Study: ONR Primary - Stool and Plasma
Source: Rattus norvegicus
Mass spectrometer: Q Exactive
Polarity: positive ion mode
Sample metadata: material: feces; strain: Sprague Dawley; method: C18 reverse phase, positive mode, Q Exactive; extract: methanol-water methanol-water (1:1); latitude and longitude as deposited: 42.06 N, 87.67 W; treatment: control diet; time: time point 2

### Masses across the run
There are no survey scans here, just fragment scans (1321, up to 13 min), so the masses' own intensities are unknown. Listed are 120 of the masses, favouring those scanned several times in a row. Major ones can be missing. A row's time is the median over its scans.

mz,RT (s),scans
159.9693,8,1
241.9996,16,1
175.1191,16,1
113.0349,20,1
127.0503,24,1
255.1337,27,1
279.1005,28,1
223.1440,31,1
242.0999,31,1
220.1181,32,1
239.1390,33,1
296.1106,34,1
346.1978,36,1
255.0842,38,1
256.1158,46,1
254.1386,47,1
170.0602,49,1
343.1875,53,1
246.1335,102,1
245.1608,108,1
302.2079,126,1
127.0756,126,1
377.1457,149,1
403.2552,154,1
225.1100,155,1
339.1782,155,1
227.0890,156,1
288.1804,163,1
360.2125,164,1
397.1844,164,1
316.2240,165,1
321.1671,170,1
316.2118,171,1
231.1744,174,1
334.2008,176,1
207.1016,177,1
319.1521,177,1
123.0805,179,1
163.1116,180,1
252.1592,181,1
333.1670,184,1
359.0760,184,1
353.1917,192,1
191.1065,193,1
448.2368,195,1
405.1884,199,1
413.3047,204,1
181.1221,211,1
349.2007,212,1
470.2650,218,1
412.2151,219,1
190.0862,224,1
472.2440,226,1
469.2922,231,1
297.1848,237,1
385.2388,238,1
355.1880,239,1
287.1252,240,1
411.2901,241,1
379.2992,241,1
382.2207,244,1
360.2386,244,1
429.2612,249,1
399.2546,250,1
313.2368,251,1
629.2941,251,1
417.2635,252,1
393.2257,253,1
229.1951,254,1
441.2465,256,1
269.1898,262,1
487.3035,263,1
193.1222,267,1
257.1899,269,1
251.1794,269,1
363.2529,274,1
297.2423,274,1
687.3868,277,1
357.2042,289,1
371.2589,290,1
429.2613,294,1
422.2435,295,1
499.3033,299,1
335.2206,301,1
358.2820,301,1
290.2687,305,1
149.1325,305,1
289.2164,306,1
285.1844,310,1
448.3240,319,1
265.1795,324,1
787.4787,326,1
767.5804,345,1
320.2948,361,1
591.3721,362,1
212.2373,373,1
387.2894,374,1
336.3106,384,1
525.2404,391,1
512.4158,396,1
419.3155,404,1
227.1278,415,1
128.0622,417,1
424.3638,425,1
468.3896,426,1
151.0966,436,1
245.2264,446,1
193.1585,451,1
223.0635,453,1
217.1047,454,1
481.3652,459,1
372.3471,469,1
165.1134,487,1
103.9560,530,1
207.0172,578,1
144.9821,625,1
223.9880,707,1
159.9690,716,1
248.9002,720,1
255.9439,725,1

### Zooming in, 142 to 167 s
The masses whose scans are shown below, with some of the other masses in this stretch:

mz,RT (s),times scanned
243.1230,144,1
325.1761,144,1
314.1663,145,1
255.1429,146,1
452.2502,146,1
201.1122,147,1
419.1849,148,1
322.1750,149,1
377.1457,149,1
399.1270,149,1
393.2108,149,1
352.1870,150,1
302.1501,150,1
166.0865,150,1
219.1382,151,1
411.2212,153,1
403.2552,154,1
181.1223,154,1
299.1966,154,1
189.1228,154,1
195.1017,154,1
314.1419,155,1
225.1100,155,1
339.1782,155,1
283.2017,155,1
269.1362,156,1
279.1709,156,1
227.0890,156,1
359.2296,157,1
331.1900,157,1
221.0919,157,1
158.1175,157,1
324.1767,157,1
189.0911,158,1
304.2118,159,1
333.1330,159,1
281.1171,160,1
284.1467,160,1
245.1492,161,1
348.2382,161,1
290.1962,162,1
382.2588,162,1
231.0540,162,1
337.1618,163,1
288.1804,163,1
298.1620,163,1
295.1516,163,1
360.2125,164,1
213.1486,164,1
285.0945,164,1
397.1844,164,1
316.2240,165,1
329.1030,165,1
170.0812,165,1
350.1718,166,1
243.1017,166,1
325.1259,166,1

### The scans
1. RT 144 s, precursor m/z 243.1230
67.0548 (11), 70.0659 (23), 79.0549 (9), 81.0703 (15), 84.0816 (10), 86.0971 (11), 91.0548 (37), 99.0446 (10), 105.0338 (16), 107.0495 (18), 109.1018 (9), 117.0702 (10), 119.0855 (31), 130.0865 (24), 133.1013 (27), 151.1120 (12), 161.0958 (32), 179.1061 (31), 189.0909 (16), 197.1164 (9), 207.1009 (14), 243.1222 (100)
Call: Mass differences fit 3 H2O to 189.0909, C6H10O5 to 81.0703. Fragments with one fitting formula: 151.1120 C10H15O+, 133.1013 C10H13+, 119.0855 C9H11+, 109.1018 C8H13+, 107.0495 C7H7O+, 99.0446 C5H7O2+, 91.0548 C7H7+, 86.0971 C5H12N+, 81.0703 C6H9+, 79.0549 C6H7+, 67.0548 C5H7+. Commonly read as 91.0548 (benzyl or tropylium), 86.0971 (leucine or isoleucine immonium), though other structures fit.

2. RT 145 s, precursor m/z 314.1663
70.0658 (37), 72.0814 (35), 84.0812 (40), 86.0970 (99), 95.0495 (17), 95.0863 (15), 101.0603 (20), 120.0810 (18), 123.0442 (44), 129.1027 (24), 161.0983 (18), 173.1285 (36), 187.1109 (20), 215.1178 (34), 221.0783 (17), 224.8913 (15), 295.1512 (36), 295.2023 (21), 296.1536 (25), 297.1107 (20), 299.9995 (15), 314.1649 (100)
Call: Fragments with one fitting formula: 173.1285 C8H17N2O2+, 129.1027 C6H13N2O+, 120.0810 C8H10N+, 101.0603 C5H9O2+, 95.0495 C6H7O+, 86.0970 C5H12N+, 84.0812 C5H10N+, 72.0814 C4H10N+. Commonly read as 120.0810 (phenylalanine immonium), 86.0970 (leucine or isoleucine immonium), 84.0812 (lysine or pipecolate immonium), though other structures fit.

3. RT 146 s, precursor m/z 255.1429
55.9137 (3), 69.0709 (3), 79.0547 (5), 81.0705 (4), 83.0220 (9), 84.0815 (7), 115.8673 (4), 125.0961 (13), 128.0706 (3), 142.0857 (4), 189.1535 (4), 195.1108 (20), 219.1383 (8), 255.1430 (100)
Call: Fragments with one fitting formula: 128.0706 C6H10NO2+, 125.0961 C8H13O+, 84.0815 C5H10N+, 81.0705 C6H9+, 79.0547 C6H7+. Commonly read as 84.0815 (lysine or pipecolate immonium), though other structures fit.

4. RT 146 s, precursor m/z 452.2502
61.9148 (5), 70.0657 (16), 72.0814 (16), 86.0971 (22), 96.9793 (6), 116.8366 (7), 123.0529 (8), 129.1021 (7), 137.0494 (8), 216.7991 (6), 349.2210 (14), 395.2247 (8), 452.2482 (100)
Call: Fragments with one fitting formula: 129.1021 C6H13N2O+, 86.0971 C5H12N+, 72.0814 C4H10N+, 70.0657 C4H8N+. Commonly read as 86.0971 (leucine or isoleucine immonium), 70.0657 (proline immonium), though other structures fit.

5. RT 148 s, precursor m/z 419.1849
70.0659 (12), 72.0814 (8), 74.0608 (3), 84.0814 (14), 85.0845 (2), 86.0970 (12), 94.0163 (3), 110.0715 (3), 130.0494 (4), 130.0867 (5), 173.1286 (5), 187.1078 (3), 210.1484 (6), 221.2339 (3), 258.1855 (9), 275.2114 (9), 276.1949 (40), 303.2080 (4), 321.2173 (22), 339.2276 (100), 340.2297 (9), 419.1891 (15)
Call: Fragments with one fitting formula: 130.0867 C6H12NO2+, 86.0970 C5H12N+, 84.0814 C5H10N+, 72.0814 C4H10N+.

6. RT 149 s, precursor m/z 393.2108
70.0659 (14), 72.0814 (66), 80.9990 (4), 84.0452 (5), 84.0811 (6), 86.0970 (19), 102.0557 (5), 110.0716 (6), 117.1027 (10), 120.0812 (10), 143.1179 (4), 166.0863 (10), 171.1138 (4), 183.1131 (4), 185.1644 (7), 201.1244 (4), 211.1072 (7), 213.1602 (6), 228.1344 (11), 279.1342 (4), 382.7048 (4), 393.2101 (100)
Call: Ion formula probably C17H30N4NaO5+. This spectrum alone may not be enough to confirm it.
Peaks: 70.0659: C4H8N+ | 72.0814: C4H10N+ | 84.0452: C4H6NO+ | 84.0811: C5H10N+ | 86.0970: C5H12N+ | 102.0557: C4H8NO2+ | 110.0716: C5H8N3+ | 117.1027: C5H13N2O+ | 120.0812: C8H10N+ | 143.1179: C7H15N2O+ | 166.0863: C9H12NO2+ | 171.1138: C8H15N2O2+ | 183.1131: C9H15N2O2+ | 185.1644: C10H21N2O+ | 201.1244: C9H17N2O3+ | 213.1602: C11H21N2O2+ | 228.1344: C10H18N3O3+ | 279.1342: C14H19N2O4+ | 393.2101: C17H30N4NaO5+ (precursor)

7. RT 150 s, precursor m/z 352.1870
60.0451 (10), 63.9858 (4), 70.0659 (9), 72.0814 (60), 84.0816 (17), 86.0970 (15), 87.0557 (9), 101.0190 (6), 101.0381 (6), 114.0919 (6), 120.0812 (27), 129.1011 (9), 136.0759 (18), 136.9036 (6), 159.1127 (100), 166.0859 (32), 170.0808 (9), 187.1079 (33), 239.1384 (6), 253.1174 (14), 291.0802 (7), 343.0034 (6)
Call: Tentatively Val-Ser-Phe, CC(C)C(N)C(=O)NC(CO)C(=O)NC(Cc1ccccc1)C(=O)O or a related isomer (C17H25N3O5, [M+H]+). Class: Polypeptides.
Peaks: 60.0451: C2H6NO+ | 70.0659: C4H8N+ | 72.0814: C4H10N+ | 84.0816: C5H10N+ | 86.0970: C5H12N+ | 87.0557: C3H7N2O+ | 101.0381: C8H5+ | 114.0919: C6H12NO+ | 120.0812: C8H10N+ | 136.0759: C8H10NO+ | 159.1127: C7H15N2O2+ | 166.0859: C9H12NO2+ | 170.0808: C8H12NO3+ | 187.1079: C8H15N2O3+

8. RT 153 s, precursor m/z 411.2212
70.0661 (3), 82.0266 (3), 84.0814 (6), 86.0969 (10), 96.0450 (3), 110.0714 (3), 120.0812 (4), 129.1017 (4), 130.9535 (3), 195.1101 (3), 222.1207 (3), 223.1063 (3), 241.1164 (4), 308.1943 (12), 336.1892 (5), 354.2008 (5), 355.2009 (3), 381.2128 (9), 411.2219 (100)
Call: Ion formula probably C17H32N4NaO6+.
Peaks: 70.0661: C4H8N+ | 82.0266: C2H5NNaO+ | 84.0814: C5H10N+ | 86.0969: C5H12N+ | 96.0450: C5H6NO+ | 110.0714: C5H8N3+ | 120.0812: C8H10N+ | 129.1017: C6H13N2O+ | 223.1063: C9H16N2NaO3+ | 241.1164: C9H18N2NaO4+ | 308.1943: C14H27N3NaO3+ | 336.1892: C15H27N3NaO4+ loss of C2H5NO2 | 354.2008: C15H29N3NaO5+ loss of C2H3NO | 381.2128: C16H30N4NaO5+ loss of CH2O | 411.2219: C17H32N4NaO6+ (precursor)

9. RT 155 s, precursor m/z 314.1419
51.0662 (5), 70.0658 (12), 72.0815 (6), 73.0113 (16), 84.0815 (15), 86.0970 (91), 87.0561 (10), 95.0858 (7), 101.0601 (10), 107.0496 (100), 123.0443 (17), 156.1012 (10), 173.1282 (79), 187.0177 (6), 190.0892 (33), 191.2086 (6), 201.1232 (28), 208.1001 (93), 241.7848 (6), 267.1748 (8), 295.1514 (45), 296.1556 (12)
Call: C15H24NO4S+; most likely C15H23NO4S as [M+H]+. No structure assigned. A better scan would help confirm this.
Peaks: 70.0658: C4H8N+ | 72.0815: C4H10N+ | 73.0113: C3H5S+ | 84.0815: C5H10N+ | 86.0970: C5H12N+ | 95.0858: C7H11+ | 101.0601: C5H9O2+ | 107.0496: C7H7O+ | 123.0443: C7H7O2+ | 190.0892: C8H16NO2S+ | 208.1001: C8H18NO3S+

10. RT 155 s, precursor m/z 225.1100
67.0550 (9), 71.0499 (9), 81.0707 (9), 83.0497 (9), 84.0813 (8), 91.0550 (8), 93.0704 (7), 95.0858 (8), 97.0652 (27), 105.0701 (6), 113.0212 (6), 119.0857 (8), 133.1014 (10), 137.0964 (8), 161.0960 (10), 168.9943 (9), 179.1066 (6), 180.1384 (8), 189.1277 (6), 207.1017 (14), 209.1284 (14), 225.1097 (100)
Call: Fragments with one fitting formula: 97.0652 C6H9O+, 95.0858 C7H11+, 84.0813 C5H10N+, 83.0497 C5H7O+. Commonly read as 84.0813 (lysine or pipecolate immonium), though other structures fit.

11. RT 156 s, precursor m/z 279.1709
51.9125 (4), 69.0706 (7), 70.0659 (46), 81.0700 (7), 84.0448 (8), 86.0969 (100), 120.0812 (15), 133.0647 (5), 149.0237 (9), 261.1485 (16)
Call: C15H23N2O3+; most likely C15H22N2O3 as [M+H]+. No structure assigned. Class: Carboxylic acids and derivatives.
Possible structures for C15H22N2O3 [M+H]+ (probability): H-Leu-Phe-OH, CC(C)CC(N)C(=O)NC(Cc1ccccc1)C(=O)O: 0.21 | H-Ile-Phe, CCC(C)C(N)C(=O)NC(Cc1ccccc1)C(=O)O: 0.07 | something else: 0.72
Peaks: 69.0706: C5H9+ | 70.0659: C4H8N+ | 81.0700: C6H9+ | 84.0448: C4H6NO+ | 86.0969: C5H12N+ | 120.0812: C8H10N+ | 133.0647: C9H9O+ | 149.0237: C8H5O3+

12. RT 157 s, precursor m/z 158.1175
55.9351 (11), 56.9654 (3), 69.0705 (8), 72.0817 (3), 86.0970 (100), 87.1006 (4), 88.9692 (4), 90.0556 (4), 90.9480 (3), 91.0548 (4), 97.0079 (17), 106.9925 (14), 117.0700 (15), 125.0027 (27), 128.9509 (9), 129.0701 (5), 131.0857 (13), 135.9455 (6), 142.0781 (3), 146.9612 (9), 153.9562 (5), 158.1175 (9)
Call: Ion formula probably C8H16NO2+. This spectrum alone may not be enough to confirm it.
Peaks: 69.0705: C5H9+ loss of C3H7NO2 | 86.0970: C5H12N+ loss of C3H4O2 | 91.0548: C7H7+ | 158.1175: C8H16NO2+ (precursor)

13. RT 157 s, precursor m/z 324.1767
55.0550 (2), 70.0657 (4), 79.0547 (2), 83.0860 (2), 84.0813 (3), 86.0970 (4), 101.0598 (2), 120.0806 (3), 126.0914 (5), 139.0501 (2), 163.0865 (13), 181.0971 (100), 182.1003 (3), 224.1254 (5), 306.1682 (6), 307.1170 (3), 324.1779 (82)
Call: Formula candidates: C12H26N3O7+, score 0.21.

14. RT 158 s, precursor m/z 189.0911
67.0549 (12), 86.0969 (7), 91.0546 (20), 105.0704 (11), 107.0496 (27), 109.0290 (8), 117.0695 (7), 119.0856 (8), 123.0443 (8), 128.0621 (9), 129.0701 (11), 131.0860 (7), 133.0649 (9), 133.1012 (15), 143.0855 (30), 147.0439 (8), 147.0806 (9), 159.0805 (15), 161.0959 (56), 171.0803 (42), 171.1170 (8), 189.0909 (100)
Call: Mass differences fit H2O to 171.0803, CO to 161.0959, CH2O to 159.0805, CH2O2 to 143.0855. Fragments with one fitting formula: 159.0805 C11H11O+, 143.0855 C11H11+, 133.1012 C10H13+, 131.0860 C10H11+, 129.0701 C10H9+, 123.0443 C7H7O2+, 119.0856 C9H11+, 109.0290 C6H5O2+, 107.0496 C7H7O+, 105.0704 C8H9+, 91.0546 C7H7+, 86.0969 C5H12N+. Commonly read as 91.0546 (benzyl or tropylium), though other structures fit.

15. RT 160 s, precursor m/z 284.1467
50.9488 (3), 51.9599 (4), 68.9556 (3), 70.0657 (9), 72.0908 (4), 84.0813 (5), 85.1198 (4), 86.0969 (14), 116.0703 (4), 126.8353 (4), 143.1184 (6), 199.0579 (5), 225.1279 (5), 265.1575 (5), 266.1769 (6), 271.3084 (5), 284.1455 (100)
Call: Fragments with one fitting formula: 86.0969 C5H12N+, 84.0813 C5H10N+, 70.0657 C4H8N+. Commonly read as 86.0969 (leucine or isoleucine immonium), 84.0813 (lysine or pipecolate immonium), 70.0657 (proline immonium), though other structures fit.

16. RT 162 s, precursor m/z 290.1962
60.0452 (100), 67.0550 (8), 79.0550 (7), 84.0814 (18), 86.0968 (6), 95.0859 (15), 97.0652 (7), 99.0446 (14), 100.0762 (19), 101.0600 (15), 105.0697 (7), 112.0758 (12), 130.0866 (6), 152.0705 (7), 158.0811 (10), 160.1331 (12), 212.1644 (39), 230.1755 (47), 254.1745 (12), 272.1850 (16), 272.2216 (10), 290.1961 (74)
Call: C14H28NO5+; most likely C14H27NO5 as [M+H]+. No structure assigned.
Peaks: 60.0452: C2H6NO+ | 67.0550: C5H7+ | 79.0550: C6H7+ | 84.0814: C5H10N+ | 86.0968: C5H12N+ | 95.0859: C7H11+ | 97.0652: C6H9O+ | 99.0446: C5H7O2+ | 100.0762: C5H10NO+ | 101.0600: C5H9O2+ | 105.0697: C8H9+ | 112.0758: C6H10NO+ | 130.0866: C6H12NO2+ | 152.0705: C8H10NO2+ | 158.0811: C7H12NO3+ | 160.1331: C8H18NO2+ | 212.1644: C12H22NO2+ loss of C2H6O3 | 230.1755: C12H24NO3+ loss of C2H4O2 | 290.1961: C14H28NO5+ (precursor)

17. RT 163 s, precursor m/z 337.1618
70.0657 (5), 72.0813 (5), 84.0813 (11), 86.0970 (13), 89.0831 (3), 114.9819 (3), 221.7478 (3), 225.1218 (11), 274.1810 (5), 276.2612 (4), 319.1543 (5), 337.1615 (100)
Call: Fragments with one fitting formula: 86.0970 C5H12N+, 84.0813 C5H10N+, 72.0813 C4H10N+, 70.0657 C4H8N+. Commonly read as 86.0970 (leucine or isoleucine immonium), 84.0813 (lysine or pipecolate immonium), 70.0657 (proline immonium), though other structures fit.

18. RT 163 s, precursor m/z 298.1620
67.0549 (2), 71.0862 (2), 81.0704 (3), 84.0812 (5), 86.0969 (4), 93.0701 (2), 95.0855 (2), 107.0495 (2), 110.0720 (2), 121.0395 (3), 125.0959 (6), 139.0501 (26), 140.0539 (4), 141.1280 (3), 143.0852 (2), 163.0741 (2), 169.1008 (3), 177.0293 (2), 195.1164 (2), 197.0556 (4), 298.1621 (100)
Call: Fragments with one fitting formula: 141.1280 C9H17O+, 121.0395 C6H5N2O+, 95.0855 C7H11+, 93.0701 C7H9+, 86.0969 C5H12N+, 84.0812 C5H10N+, 81.0704 C6H9+. Commonly read as 84.0812 (lysine or pipecolate immonium), though other structures fit.

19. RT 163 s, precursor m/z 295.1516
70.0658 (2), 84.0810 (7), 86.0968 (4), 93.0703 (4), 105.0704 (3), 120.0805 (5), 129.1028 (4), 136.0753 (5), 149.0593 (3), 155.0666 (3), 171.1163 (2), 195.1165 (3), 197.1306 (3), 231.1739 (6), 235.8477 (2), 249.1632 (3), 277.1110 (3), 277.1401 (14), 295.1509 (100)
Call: Fragments with one fitting formula: 129.1028 C6H13N2O+, 105.0704 C8H9+, 93.0703 C7H9+, 86.0968 C5H12N+, 84.0810 C5H10N+, 70.0658 C4H8N+. Commonly read as 86.0968 (leucine or isoleucine immonium), 84.0810 (lysine or pipecolate immonium), 70.0658 (proline immonium), though other structures fit.

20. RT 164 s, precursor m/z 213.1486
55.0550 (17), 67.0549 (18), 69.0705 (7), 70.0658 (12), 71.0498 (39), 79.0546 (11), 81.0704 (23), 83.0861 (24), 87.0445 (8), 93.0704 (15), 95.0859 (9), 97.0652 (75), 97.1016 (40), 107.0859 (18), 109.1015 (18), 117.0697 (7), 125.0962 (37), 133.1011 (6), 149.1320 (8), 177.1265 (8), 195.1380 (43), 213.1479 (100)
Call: The ion is best explained as C12H21O3+.
Peaks: 55.0550: C4H7+ | 67.0549: C5H7+ | 69.0705: C5H9+ | 71.0498: C4H7O+ | 79.0546: C6H7+ | 81.0704: C6H9+ | 83.0861: C6H11+ | 87.0445: C4H7O2+ | 93.0704: C7H9+ | 95.0859: C7H11+ | 97.0652: C6H9O+ | 97.1016: C7H13+ | 107.0859: C8H11+ | 109.1015: C8H13+ | 117.0697: C9H9+ | 125.0962: C8H13O+ loss of C4H8O2 | 133.1011: C10H13+ | 149.1320: C11H17+ loss of CH2O2 + H2O | 195.1380: C12H19O2+ loss of H2O | 213.1479: C12H21O3+ (precursor)

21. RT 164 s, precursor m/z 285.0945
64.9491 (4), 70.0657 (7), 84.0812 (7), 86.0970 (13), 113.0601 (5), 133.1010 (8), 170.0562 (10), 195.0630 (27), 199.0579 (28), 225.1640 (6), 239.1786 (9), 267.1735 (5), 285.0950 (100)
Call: Fragments with one fitting formula: 170.0562 C6H8N3O3+, 133.1010 C10H13+, 113.0601 C6H9O2+, 84.0812 C5H10N+, 70.0657 C4H8N+. Commonly read as 84.0812 (lysine or pipecolate immonium), 70.0657 (proline immonium), though other structures fit. Formula candidates: C9H13N6O5+, score 0.38.

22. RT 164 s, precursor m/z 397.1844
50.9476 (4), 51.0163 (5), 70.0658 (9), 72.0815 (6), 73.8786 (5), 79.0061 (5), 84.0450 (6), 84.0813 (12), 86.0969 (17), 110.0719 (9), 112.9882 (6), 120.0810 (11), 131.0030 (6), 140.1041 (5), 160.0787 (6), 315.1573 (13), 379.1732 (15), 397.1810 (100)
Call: Fragments with one fitting formula: 120.0810 C8H10N+, 110.0719 C5H8N3+, 86.0969 C5H12N+, 84.0813 C5H10N+, 84.0450 C4H6NO+. Commonly read as 120.0810 (phenylalanine immonium), 110.0719 (histidine immonium), 86.0969 (leucine or isoleucine immonium), though other structures fit.

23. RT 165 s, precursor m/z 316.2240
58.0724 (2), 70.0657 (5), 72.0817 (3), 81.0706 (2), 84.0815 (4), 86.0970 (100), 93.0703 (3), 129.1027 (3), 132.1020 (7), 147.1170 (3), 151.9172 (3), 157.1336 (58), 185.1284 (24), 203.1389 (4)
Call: C15H30N3O4+; most likely C15H29N3O4 as [M+H]+. No structure assigned.
Possible structures for C15H29N3O4 [M+H]+ (probability): Leu-Ala-Leu, CC(C)CC(N)C(=O)NC(C)C(=O)NC(CC(C)C)C(=O)O: 0.13 | something else: 0.87
Peaks: 70.0657: C4H8N+ | 86.0970: C5H12N+ | 132.1020: C6H14NO2+ | 157.1336: C8H17N2O+ | 185.1284: C9H17N2O2+

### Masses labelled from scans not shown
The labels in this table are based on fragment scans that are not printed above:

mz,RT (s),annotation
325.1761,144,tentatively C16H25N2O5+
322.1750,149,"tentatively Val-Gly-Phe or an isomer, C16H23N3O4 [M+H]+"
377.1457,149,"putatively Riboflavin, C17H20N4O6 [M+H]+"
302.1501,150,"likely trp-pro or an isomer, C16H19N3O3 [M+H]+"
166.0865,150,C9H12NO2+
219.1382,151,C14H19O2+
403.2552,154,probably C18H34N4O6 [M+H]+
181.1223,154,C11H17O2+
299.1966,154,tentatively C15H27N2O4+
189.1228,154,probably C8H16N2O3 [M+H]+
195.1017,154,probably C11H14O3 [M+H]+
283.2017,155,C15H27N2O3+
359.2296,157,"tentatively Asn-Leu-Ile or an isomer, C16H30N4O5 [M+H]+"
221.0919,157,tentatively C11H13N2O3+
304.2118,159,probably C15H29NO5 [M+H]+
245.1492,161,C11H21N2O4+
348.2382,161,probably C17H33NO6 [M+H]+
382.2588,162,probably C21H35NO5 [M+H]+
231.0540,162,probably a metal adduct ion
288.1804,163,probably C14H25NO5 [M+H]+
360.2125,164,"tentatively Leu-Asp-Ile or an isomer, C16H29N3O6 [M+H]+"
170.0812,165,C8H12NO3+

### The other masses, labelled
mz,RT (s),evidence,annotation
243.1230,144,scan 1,unlabelled
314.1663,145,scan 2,unlabelled
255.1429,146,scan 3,unlabelled
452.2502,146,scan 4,unlabelled
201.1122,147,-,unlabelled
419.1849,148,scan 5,unlabelled
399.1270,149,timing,probably [M+Na]+ of the molecule that gives 377.1457 (putatively Riboflavin)
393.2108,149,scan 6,tentatively C17H30N4NaO5+
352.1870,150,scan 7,"tentatively Val-Ser-Phe or an isomer, C17H25N3O5 [M+H]+"
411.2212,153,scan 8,tentatively C17H32N4NaO6+
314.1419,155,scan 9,probably C15H23NO4S [M+H]+
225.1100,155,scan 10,unlabelled
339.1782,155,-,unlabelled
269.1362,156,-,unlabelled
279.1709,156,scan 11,probably C15H22N2O3 [M+H]+
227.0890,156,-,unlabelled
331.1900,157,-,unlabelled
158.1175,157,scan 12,tentatively C8H16NO2+
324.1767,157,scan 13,unlabelled
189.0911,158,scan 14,unlabelled
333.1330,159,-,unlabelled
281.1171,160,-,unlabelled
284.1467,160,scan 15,unlabelled
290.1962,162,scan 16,probably C14H27NO5 [M+H]+
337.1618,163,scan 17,unlabelled
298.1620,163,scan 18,unlabelled
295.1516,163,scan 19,unlabelled
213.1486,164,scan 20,C12H21O3+
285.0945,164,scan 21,unlabelled
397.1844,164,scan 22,unlabelled
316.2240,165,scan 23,probably C15H29N3O4 [M+H]+
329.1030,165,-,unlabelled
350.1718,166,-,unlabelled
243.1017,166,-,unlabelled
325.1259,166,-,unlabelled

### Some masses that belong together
- At 149 s, 2 masses probably come from one molecule, putatively Riboflavin (C17H20N4O6): 377.1457 [M+H]+ and 399.1270 [M+Na]+.